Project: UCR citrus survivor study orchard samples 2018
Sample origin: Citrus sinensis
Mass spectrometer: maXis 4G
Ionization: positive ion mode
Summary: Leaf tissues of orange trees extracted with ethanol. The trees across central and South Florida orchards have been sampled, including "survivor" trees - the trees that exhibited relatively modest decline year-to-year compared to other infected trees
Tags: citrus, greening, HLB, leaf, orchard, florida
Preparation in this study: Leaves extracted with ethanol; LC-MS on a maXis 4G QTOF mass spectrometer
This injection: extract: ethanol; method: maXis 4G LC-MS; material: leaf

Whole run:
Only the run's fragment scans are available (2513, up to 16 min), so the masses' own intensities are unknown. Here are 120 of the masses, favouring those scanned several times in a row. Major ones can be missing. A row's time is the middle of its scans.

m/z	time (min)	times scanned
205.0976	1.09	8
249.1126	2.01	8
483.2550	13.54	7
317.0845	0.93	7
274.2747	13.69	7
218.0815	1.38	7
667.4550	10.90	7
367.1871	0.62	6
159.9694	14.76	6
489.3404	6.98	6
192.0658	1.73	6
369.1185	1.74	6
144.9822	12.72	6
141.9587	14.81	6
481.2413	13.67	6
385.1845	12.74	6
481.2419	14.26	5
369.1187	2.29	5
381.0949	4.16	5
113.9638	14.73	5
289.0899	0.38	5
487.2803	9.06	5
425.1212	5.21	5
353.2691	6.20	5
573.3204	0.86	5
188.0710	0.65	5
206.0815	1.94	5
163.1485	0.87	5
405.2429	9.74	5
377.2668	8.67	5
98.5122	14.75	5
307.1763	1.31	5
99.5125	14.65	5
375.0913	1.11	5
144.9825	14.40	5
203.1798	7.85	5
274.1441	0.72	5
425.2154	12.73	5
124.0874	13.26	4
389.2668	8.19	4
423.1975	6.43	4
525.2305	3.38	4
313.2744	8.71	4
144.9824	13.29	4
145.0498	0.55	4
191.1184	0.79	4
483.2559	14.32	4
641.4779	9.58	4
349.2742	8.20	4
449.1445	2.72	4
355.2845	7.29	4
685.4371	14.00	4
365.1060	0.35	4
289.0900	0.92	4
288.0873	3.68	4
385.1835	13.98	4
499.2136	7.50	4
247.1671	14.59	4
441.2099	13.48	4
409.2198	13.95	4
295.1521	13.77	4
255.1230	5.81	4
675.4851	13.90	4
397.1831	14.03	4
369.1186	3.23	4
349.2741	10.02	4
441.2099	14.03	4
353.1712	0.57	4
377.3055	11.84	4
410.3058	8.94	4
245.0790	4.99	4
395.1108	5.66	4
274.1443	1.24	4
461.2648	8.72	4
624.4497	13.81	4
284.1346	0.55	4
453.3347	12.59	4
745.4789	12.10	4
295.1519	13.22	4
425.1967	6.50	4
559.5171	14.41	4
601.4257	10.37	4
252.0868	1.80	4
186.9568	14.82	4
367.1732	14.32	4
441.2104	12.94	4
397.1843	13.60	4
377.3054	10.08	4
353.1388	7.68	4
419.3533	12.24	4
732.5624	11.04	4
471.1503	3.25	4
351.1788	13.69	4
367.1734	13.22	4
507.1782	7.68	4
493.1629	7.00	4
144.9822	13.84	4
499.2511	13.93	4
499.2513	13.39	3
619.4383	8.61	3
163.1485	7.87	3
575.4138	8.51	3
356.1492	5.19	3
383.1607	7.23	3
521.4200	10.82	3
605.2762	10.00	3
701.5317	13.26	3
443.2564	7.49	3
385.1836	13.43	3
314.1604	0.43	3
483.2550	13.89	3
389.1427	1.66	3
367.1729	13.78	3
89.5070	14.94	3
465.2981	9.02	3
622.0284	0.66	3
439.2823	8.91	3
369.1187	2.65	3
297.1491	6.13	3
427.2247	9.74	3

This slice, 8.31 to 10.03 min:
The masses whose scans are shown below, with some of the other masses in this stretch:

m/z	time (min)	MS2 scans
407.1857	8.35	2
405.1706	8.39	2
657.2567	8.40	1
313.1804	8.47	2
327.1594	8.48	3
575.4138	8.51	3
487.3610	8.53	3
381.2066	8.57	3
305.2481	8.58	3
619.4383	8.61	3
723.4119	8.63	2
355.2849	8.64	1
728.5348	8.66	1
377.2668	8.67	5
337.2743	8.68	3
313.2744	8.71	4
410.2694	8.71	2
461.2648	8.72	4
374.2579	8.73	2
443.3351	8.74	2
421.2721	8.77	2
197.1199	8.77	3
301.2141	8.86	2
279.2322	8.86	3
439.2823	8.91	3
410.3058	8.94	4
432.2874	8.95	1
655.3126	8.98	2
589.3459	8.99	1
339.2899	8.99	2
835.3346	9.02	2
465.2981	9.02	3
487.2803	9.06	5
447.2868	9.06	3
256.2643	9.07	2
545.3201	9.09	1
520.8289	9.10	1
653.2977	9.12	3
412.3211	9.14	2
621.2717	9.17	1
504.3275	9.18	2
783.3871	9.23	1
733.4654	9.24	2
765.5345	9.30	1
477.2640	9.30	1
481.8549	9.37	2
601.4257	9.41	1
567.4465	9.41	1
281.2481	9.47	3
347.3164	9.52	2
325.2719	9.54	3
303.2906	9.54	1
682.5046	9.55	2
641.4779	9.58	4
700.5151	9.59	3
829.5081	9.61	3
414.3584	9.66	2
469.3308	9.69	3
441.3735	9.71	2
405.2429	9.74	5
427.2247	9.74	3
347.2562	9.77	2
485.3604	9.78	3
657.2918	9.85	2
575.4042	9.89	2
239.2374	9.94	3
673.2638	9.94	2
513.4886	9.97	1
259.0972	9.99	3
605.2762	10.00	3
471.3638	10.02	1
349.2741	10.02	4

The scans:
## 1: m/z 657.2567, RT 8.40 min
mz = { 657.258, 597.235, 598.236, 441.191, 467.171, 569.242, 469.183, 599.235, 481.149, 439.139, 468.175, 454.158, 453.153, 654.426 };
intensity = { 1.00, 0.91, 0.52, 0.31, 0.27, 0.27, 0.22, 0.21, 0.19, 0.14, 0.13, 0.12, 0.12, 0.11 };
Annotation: Composition C35H37N4O9+; not identified further.
Peaks:
- 439.139: C24H23O8+
- 453.153: C23H23N3O7+•
- 454.158: C32H22O3+•
- 481.149: C26H25O9+
- 597.235: C33H33N4O7+ (loss of C2H4O2)
- 657.258: C35H37N4O9+ (precursor)

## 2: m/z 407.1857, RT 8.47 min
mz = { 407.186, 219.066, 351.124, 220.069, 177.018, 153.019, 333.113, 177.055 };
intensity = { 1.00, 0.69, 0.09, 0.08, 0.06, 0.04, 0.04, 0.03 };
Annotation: Likely formula C25H26O5 ([M+H]+, ion C25H27O5+).
Chance of each structure for C25H26O5 [M+H]+:
- CC(C)=CCc1cccc(C2CC(=O)c3c(O)cc4c(c3O2)C=CC(C)(C)O4)c1O: 8%
- CC(C)=CCc1cc(C2CC(=O)c3c(O)cc4c(c3O2)C=CC(C)(C)O4)ccc1O: 5%
- not listed: 87%
Peaks:
- 177.018: C9H5O4+
- 177.055: C10H9O3+
- 219.066: C12H11O4+
- 333.113: C21H17O4+ (loss of C4H10O)
- 351.124: C21H19O5+ (loss of C4H8)
- 407.186: C25H27O5+ (precursor)

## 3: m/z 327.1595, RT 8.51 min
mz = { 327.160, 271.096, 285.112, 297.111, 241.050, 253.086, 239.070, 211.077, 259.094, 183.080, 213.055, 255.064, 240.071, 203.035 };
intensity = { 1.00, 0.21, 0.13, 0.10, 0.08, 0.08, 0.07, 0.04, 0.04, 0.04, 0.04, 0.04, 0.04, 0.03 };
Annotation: Composition C20H23O4+; not identified further. This scan alone may not settle the call.

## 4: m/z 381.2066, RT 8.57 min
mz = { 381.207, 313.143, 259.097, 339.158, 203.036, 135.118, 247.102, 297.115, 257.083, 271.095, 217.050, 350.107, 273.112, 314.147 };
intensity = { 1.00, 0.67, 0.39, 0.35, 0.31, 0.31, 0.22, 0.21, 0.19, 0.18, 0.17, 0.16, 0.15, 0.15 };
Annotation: Best ion formula, uncertain: C24H29O4+. This scan alone may not settle the call.

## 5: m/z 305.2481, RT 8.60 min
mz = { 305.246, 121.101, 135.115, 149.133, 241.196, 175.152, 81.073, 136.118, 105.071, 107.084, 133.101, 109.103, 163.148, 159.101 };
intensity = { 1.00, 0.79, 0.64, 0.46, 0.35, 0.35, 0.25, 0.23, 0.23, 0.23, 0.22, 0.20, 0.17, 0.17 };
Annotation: Small ions: 163.148 C12H19+, 149.133 C11H17+, 121.101 C9H13+. No formula scored well. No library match.

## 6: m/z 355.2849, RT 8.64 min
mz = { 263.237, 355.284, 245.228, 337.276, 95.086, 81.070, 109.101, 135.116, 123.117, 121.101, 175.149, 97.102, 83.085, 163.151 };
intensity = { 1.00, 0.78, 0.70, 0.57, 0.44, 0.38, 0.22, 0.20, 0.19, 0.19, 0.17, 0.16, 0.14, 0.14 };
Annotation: [M+H]+ of MG 18:2, C21H38O4; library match, given at the level the spectrum supports. (monoacylglycerol).
Peaks:
- 81.070: C6H9+
- 83.085: C6H11+
- 95.086: C7H11+
- 97.102: C7H13+
- 109.101: C8H13+
- 121.101: C9H13+
- 123.117: C9H15+
- 175.149: C13H19+
- 263.237: C18H31O+ (loss of C3H8O3)
- 355.284: C21H39O4+ (precursor)

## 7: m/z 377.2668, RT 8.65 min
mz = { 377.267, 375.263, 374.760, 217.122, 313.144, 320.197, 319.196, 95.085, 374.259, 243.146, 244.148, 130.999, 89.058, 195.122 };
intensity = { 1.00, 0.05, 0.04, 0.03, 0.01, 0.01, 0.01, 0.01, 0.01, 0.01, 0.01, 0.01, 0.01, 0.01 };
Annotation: Appears at about the same time as scan 6, and together they fit one molecule, C21H38O4, as [M+H]+ there and [M+Na]+ here. The ion is then C21H38NaO4+.

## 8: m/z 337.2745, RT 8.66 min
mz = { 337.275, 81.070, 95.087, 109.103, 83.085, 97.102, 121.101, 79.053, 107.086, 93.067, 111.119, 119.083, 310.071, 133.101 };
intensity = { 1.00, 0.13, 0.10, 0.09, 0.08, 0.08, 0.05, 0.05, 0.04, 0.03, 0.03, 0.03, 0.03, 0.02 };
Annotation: Composition C21H37O3+; not identified further. This scan alone may not settle the call.

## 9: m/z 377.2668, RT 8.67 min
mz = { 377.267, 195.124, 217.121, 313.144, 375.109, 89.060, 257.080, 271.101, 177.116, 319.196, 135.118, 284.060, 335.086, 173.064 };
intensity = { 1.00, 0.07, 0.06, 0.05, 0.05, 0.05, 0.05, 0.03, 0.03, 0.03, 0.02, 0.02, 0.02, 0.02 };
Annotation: Comes out with scan 6, and the two masses fit one molecule, C21H38O4, as [M+H]+ there and [M+Na]+ here. So this ion is probably C21H38NaO4+.

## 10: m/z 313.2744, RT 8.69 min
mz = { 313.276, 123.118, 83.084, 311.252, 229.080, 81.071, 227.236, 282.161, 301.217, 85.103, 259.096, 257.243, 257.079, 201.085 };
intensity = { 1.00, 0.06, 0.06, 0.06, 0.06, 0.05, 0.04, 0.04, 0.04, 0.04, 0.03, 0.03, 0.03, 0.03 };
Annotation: Best ion formula, uncertain: C19H37O3+. May be an in-source fragment.

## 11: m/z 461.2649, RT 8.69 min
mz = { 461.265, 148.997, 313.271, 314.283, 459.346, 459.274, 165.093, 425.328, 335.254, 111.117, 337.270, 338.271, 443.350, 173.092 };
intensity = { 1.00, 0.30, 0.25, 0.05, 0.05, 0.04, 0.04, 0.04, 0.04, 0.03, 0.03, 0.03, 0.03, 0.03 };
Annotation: Best ion formula, uncertain: C21H43NaO7P+.

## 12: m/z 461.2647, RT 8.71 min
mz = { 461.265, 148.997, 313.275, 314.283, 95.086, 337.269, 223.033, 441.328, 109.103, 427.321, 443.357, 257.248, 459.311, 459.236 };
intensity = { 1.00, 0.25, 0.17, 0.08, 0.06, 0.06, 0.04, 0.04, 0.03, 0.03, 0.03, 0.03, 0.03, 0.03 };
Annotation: Best ion formula, uncertain: C21H43NaO7P+.
Chance of each structure for C21H43O7P [M+Na]+:
- CCCCCCCCCCCCCCCC(=O)OCC(O)COP(=O)(O)OCC: 21%
- not listed: 79%
Peaks:
- 95.086: C7H11+
- 148.997: C2H7NaO4P+
- 257.248: C16H33O2+
- 313.275: C19H37O3+
- 461.265: C21H43NaO7P+ (precursor)

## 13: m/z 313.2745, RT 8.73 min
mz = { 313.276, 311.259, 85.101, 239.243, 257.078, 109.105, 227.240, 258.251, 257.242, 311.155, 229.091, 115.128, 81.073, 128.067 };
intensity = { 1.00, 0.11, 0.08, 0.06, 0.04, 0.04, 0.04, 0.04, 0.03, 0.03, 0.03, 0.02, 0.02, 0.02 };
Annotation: Best ion formula, uncertain: C19H37O3+. May be an in-source fragment.

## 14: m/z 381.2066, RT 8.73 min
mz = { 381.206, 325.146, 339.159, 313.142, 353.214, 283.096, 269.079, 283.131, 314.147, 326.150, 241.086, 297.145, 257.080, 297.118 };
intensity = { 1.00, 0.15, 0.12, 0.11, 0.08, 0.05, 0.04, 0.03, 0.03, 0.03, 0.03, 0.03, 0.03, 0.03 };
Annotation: Composition C24H29O4+; not identified further. This scan alone may not settle the call.

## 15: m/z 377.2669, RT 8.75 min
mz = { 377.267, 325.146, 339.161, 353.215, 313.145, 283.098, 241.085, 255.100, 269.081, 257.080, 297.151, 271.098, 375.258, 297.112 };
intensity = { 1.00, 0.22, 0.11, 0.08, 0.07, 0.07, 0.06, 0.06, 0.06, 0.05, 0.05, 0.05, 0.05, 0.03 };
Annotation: Comes out with scan 6, and the two masses fit one molecule, C21H38O4, as [M+H]+ there and [M+Na]+ here. That would make the ion C21H38NaO4+.

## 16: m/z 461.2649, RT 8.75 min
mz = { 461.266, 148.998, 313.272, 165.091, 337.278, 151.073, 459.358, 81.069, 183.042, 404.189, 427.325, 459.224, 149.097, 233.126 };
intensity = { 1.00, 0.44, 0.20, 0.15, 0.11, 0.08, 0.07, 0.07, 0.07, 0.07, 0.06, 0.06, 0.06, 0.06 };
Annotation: Best ion formula, uncertain: C21H43NaO7P+. This scan alone may not settle the call.
Chance of each structure for C21H43O7P [M+Na]+:
- CCCCCCCCCCCCCCCC(=O)OCC(O)COP(=O)(O)OCC: 15%
- not listed: 85%
Peaks:
- 81.069: C6H9+
- 148.998: C2H7NaO4P+
- 149.097: C10H13O+
- 151.073: C7H12NaO2+
- 165.091: C10H13O2+
- 461.266: C21H43NaO7P+ (precursor)

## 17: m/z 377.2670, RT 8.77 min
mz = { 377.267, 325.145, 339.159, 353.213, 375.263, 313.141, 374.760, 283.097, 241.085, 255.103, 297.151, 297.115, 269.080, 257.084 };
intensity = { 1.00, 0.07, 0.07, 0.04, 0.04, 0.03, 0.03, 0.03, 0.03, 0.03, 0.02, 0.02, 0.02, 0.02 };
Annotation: Appears at about the same time as scan 6, and together they fit one molecule, C21H38O4, as [M+H]+ there and [M+Na]+ here. The ion is then C21H38NaO4+.

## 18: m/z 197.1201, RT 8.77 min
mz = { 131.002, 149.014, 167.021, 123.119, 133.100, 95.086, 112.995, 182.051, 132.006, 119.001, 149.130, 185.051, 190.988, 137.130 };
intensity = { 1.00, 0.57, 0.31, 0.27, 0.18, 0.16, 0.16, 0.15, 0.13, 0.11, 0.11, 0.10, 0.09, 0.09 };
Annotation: Losses from the precursor: C2H2O3 to 123.119. No formula scored well. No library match.

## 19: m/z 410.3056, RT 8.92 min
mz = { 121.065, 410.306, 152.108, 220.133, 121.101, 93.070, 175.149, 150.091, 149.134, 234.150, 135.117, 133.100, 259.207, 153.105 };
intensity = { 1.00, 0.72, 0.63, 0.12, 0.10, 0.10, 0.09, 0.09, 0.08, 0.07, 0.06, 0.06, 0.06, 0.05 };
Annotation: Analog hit: FA 18:4 amide of tyramine | [M+H]+ | delta +14.0157 | +CH2. Formula C27H39NO2, [M+H]+. Most simply one more CH2 (methylated form or homolog), position undetermined. Treat the relationship as a lead only.
Peaks:
- 93.070: C7H9+
- 121.065: C8H9O+
- 121.101: C9H13+
- 135.117: C10H15+
- 150.091: C9H12NO+
- 152.108: C9H14NO+
- 175.149: C13H19+
- 220.133: C13H18NO2+
- 234.150: C14H20NO2+
- 410.306: C27H40NO2+ (precursor)

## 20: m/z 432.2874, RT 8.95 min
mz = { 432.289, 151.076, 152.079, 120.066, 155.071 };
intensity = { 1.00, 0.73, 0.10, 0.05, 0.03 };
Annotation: Appears at about the same time as scan 19, and together they fit one molecule, C27H39NO2, as [M+H]+ there and [M+Na]+ here. The ion is then C27H39NNaO2+.
Peaks:
- 151.076: C9H11O2+
- 432.289: C27H39NNaO2+ (precursor)

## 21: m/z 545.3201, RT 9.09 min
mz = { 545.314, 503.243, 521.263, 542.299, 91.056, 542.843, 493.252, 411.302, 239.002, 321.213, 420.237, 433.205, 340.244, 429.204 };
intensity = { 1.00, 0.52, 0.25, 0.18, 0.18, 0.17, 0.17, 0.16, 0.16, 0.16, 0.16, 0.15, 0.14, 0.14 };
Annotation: No formula scored well. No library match.

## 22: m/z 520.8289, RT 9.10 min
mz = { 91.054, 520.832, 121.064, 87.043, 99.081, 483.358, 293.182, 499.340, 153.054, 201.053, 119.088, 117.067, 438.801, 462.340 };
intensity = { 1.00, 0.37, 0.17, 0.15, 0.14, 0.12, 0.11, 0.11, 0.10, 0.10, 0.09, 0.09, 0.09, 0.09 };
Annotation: Small ions: 99.081 C6H11O+, 91.054 C7H7+. Commonly read as 91.054 (benzyl or tropylium), though other structures fit. No formula scored well. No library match.

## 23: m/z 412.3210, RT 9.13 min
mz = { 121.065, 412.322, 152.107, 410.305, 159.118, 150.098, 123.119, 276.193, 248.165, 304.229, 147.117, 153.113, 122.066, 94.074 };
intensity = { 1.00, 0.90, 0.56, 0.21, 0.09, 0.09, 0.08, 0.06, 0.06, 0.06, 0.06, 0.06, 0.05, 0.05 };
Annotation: Composition C27H42NO2+; not identified further.
Peaks:
- 121.065: C8H9O+
- 147.117: C11H15+
- 152.107: C9H14NO+
- 248.165: C15H22NO2+
- 412.322: C27H42NO2+ (precursor)

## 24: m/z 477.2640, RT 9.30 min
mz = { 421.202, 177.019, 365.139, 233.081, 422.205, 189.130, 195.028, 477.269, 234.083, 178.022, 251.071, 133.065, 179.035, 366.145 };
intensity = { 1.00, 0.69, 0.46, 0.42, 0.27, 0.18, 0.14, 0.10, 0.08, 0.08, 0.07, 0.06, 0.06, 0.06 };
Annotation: Likely formula C30H36O5 ([M+H]+, ion C30H37O5+). Class: Flavonoids.
Chance of each structure for C30H36O5 [M+H]+:
- CC(C)=CCc1cc(C2CC(=O)c3c(O)c(CC=C(C)C)c(O)c(CC=C(C)C)c3O2)ccc1O: 44%
- CC(C)=CCc1ccc(C2CC(=O)c3c(O)c(CC=C(C)C)c(O)c(CC=C(C)C)c3O2)cc1O: 3%
- not listed: 53%
Peaks:
- 133.065: C9H9O+
- 177.019: C9H5O4+
- 233.081: C13H13O4+
- 251.071: C16H11O3+
- 365.139: C22H21O5+
- 421.202: C26H29O5+ (loss of C4H8)
- 477.269: C30H37O5+ (precursor)

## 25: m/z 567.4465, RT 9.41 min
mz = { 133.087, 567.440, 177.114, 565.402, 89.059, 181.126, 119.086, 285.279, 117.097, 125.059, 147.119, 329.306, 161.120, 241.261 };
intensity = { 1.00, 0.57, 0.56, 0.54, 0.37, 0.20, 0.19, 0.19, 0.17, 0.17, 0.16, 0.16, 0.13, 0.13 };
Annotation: Small ions: 119.086 C9H11+. No formula scored well. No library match.

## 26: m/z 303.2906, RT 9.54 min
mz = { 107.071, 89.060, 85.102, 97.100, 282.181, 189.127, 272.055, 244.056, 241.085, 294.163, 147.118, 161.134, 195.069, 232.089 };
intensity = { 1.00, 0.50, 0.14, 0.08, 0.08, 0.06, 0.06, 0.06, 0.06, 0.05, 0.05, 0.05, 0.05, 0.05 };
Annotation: Best ion formula, uncertain: C18H39O3+. This scan alone may not settle the call.
Chance of each structure for C18H38O3 [M+H]+:
- 2-(2-tetradecoxyethoxy)ethanol, CCCCCCCCCCCCCCOCCOCCO: 10%
- 2-methoxy-3-tetradecoxypropan-1-ol, CCCCCCCCCCCCCCOCC(CO)OC: 5%
- 2-(2-tetradecan-4-yloxyethoxy)ethanol, CCCCCCCCCCC(CCC)OCCOCCO: 4%
- 2-(2-tetradecan-7-yloxyethoxy)ethanol, CCCCCCCC(CCCCCC)OCCOCCO: 3%
- not listed: 78%
Peaks:
- 85.102: C6H13+
- 107.071: C4H11O3+

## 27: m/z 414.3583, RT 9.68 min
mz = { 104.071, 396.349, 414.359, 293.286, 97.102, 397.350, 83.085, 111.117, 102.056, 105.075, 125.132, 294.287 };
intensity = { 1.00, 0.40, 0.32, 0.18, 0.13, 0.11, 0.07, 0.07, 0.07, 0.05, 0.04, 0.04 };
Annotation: Composition C24H48NO4+; not identified further. Class: Carboxylic acids and derivatives.
Peaks:
- 97.102: C7H13+
- 102.056: C4H8NO2+
- 104.071: C4H10NO2+
- 111.117: C8H15+
- 125.132: C9H17+
- 396.349: C24H46NO3+ (loss of H2O)
- 414.359: C24H48NO4+ (precursor)

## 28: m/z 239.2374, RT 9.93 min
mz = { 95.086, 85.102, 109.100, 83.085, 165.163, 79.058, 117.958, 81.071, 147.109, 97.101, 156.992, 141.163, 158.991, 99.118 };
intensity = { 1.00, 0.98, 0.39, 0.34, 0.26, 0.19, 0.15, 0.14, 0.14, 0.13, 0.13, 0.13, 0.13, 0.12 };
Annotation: Composition C16H31O+; not identified further. Class: Fatty Acyls.
Peaks:
- 81.071: C6H9+
- 83.085: C6H11+
- 85.102: C6H13+
- 95.086: C7H11+
- 97.101: C7H13+
- 99.118: C7H15+
- 165.163: C12H21+ (loss of C4H10O)

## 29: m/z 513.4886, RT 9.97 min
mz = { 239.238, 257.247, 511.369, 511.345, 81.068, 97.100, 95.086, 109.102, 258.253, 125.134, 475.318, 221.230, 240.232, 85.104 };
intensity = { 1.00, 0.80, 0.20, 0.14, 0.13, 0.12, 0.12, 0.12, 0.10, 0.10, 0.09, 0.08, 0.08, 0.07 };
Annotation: Composition C32H65O4+; not identified further.
Peaks:
- 95.086: C7H11+
- 109.102: C8H13+
- 239.238: C16H31O+
- 257.247: C16H33O2+

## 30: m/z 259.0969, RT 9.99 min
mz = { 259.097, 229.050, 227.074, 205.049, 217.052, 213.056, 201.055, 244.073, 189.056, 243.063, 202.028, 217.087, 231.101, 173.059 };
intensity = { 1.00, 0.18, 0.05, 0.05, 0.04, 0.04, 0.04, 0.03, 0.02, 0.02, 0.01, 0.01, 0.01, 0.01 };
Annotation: Likely formula C15H14O4 ([M+H]+, ion C15H15O4+). Class: Coumarins and derivatives.
Chance of each structure for C15H14O4 [M+H]+:
- Xanthoxyletin, COc1c2c(cc3oc(=O)ccc13)OC(C)(C)C=C2: 24%
- 5-Methoxyseselin, COc1cc2c(c3oc(=O)ccc13)C=CC(C)(C)O2: 7%
- not listed: 69%
Peaks:
- 189.056: C11H9O3+ (loss of C4H6O)
- 201.055: C12H9O3+ (loss of C3H6O)
- 205.049: C11H9O4+ (loss of C4H6)
- 213.056: C13H9O3+ (loss of C2H6O)
- 217.087: C13H13O3+ (loss of C2H2O)
- 229.050: C13H9O4+ (loss of C2H6)
- 231.101: C14H15O3+ (loss of CO)
- 244.073: C14H12O4+•
- 259.097: C15H15O4+ (precursor)

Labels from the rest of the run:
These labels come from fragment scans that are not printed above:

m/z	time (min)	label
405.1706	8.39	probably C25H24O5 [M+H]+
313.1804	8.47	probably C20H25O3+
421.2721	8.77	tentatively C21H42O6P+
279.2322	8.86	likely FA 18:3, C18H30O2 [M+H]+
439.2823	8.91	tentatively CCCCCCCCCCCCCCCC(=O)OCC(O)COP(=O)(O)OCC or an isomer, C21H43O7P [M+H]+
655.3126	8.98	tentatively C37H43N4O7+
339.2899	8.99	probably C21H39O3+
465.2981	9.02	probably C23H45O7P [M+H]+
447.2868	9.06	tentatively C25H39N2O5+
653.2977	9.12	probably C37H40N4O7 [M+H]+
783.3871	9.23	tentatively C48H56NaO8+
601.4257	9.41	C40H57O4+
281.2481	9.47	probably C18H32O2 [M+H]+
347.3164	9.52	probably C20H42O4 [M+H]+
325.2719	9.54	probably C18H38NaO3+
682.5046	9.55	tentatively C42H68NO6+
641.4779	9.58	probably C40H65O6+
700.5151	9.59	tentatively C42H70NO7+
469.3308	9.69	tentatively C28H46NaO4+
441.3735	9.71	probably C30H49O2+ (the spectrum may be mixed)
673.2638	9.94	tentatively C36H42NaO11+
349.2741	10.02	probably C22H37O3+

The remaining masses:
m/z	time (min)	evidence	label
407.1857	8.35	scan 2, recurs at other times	probably C25H26O5 [M+H]+ (perhaps background, or a peak's tail)
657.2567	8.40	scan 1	C35H37N4O9+
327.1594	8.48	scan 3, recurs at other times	probably C20H23O4+ (perhaps background, or a peak's tail)
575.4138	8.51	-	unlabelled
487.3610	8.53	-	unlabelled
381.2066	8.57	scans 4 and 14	tentatively C24H29O4+
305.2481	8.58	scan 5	unlabelled
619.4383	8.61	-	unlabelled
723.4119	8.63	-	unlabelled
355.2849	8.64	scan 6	putatively MG 18:2, C21H38O4 [M+H]+
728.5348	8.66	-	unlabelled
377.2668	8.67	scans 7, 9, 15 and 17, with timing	probably [M+Na]+ of the molecule that gives 355.2849 (putatively MG 18:2)
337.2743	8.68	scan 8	probably C21H37O3+
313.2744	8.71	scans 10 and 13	tentatively C19H37O3+
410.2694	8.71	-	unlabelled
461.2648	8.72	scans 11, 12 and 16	tentatively C21H43NaO7P+
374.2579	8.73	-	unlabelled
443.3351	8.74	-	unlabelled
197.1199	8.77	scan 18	unlabelled
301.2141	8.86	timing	probably [M+Na]+ of the molecule that gives 279.2322 (likely FA 18:3)
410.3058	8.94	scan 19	probably C27H39NO2 [M+H]+
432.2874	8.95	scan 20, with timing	probably [M+Na]+ of the molecule that gives 410.3058 (C27H39NO2)
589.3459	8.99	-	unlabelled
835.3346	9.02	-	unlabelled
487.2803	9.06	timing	probably [M+Na]+ of the molecule that gives 465.2981 (C23H45O7P)
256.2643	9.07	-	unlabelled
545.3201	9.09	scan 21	unlabelled
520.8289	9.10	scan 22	unlabelled
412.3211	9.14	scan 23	C27H42NO2+
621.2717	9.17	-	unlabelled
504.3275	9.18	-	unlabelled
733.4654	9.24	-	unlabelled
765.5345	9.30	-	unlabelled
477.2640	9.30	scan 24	probably C30H36O5 [M+H]+
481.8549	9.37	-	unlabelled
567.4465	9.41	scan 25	unlabelled
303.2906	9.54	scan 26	tentatively C18H39O3+
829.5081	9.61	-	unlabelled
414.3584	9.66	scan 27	C24H48NO4+
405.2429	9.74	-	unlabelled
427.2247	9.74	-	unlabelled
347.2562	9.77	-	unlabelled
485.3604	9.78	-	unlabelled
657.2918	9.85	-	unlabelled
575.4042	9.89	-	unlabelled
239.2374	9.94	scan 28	C16H31O+
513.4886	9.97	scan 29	C32H65O4+
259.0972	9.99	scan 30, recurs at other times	probably C15H14O4 [M+H]+ (perhaps background, or a peak's tail)
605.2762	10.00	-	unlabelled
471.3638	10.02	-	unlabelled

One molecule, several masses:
- At 8.64 min, 2 masses probably come from one molecule, putatively MG 18:2 (C21H38O4): 355.2849 [M+H]+ and 377.2668 [M+Na]+.
- At 8.86 min, 2 masses probably come from one molecule, likely FA 18:3 (C18H30O2): 279.2322 [M+H]+ and 301.2141 [M+Na]+.
- At 8.94 min, 2 masses probably come from one molecule, C27H39NO2: 410.3058 [M+H]+ and 432.2874 [M+Na]+.
- At 9.02 min, 2 masses probably come from one molecule, C23H45O7P: 465.2981 [M+H]+ and 487.2803 [M+Na]+.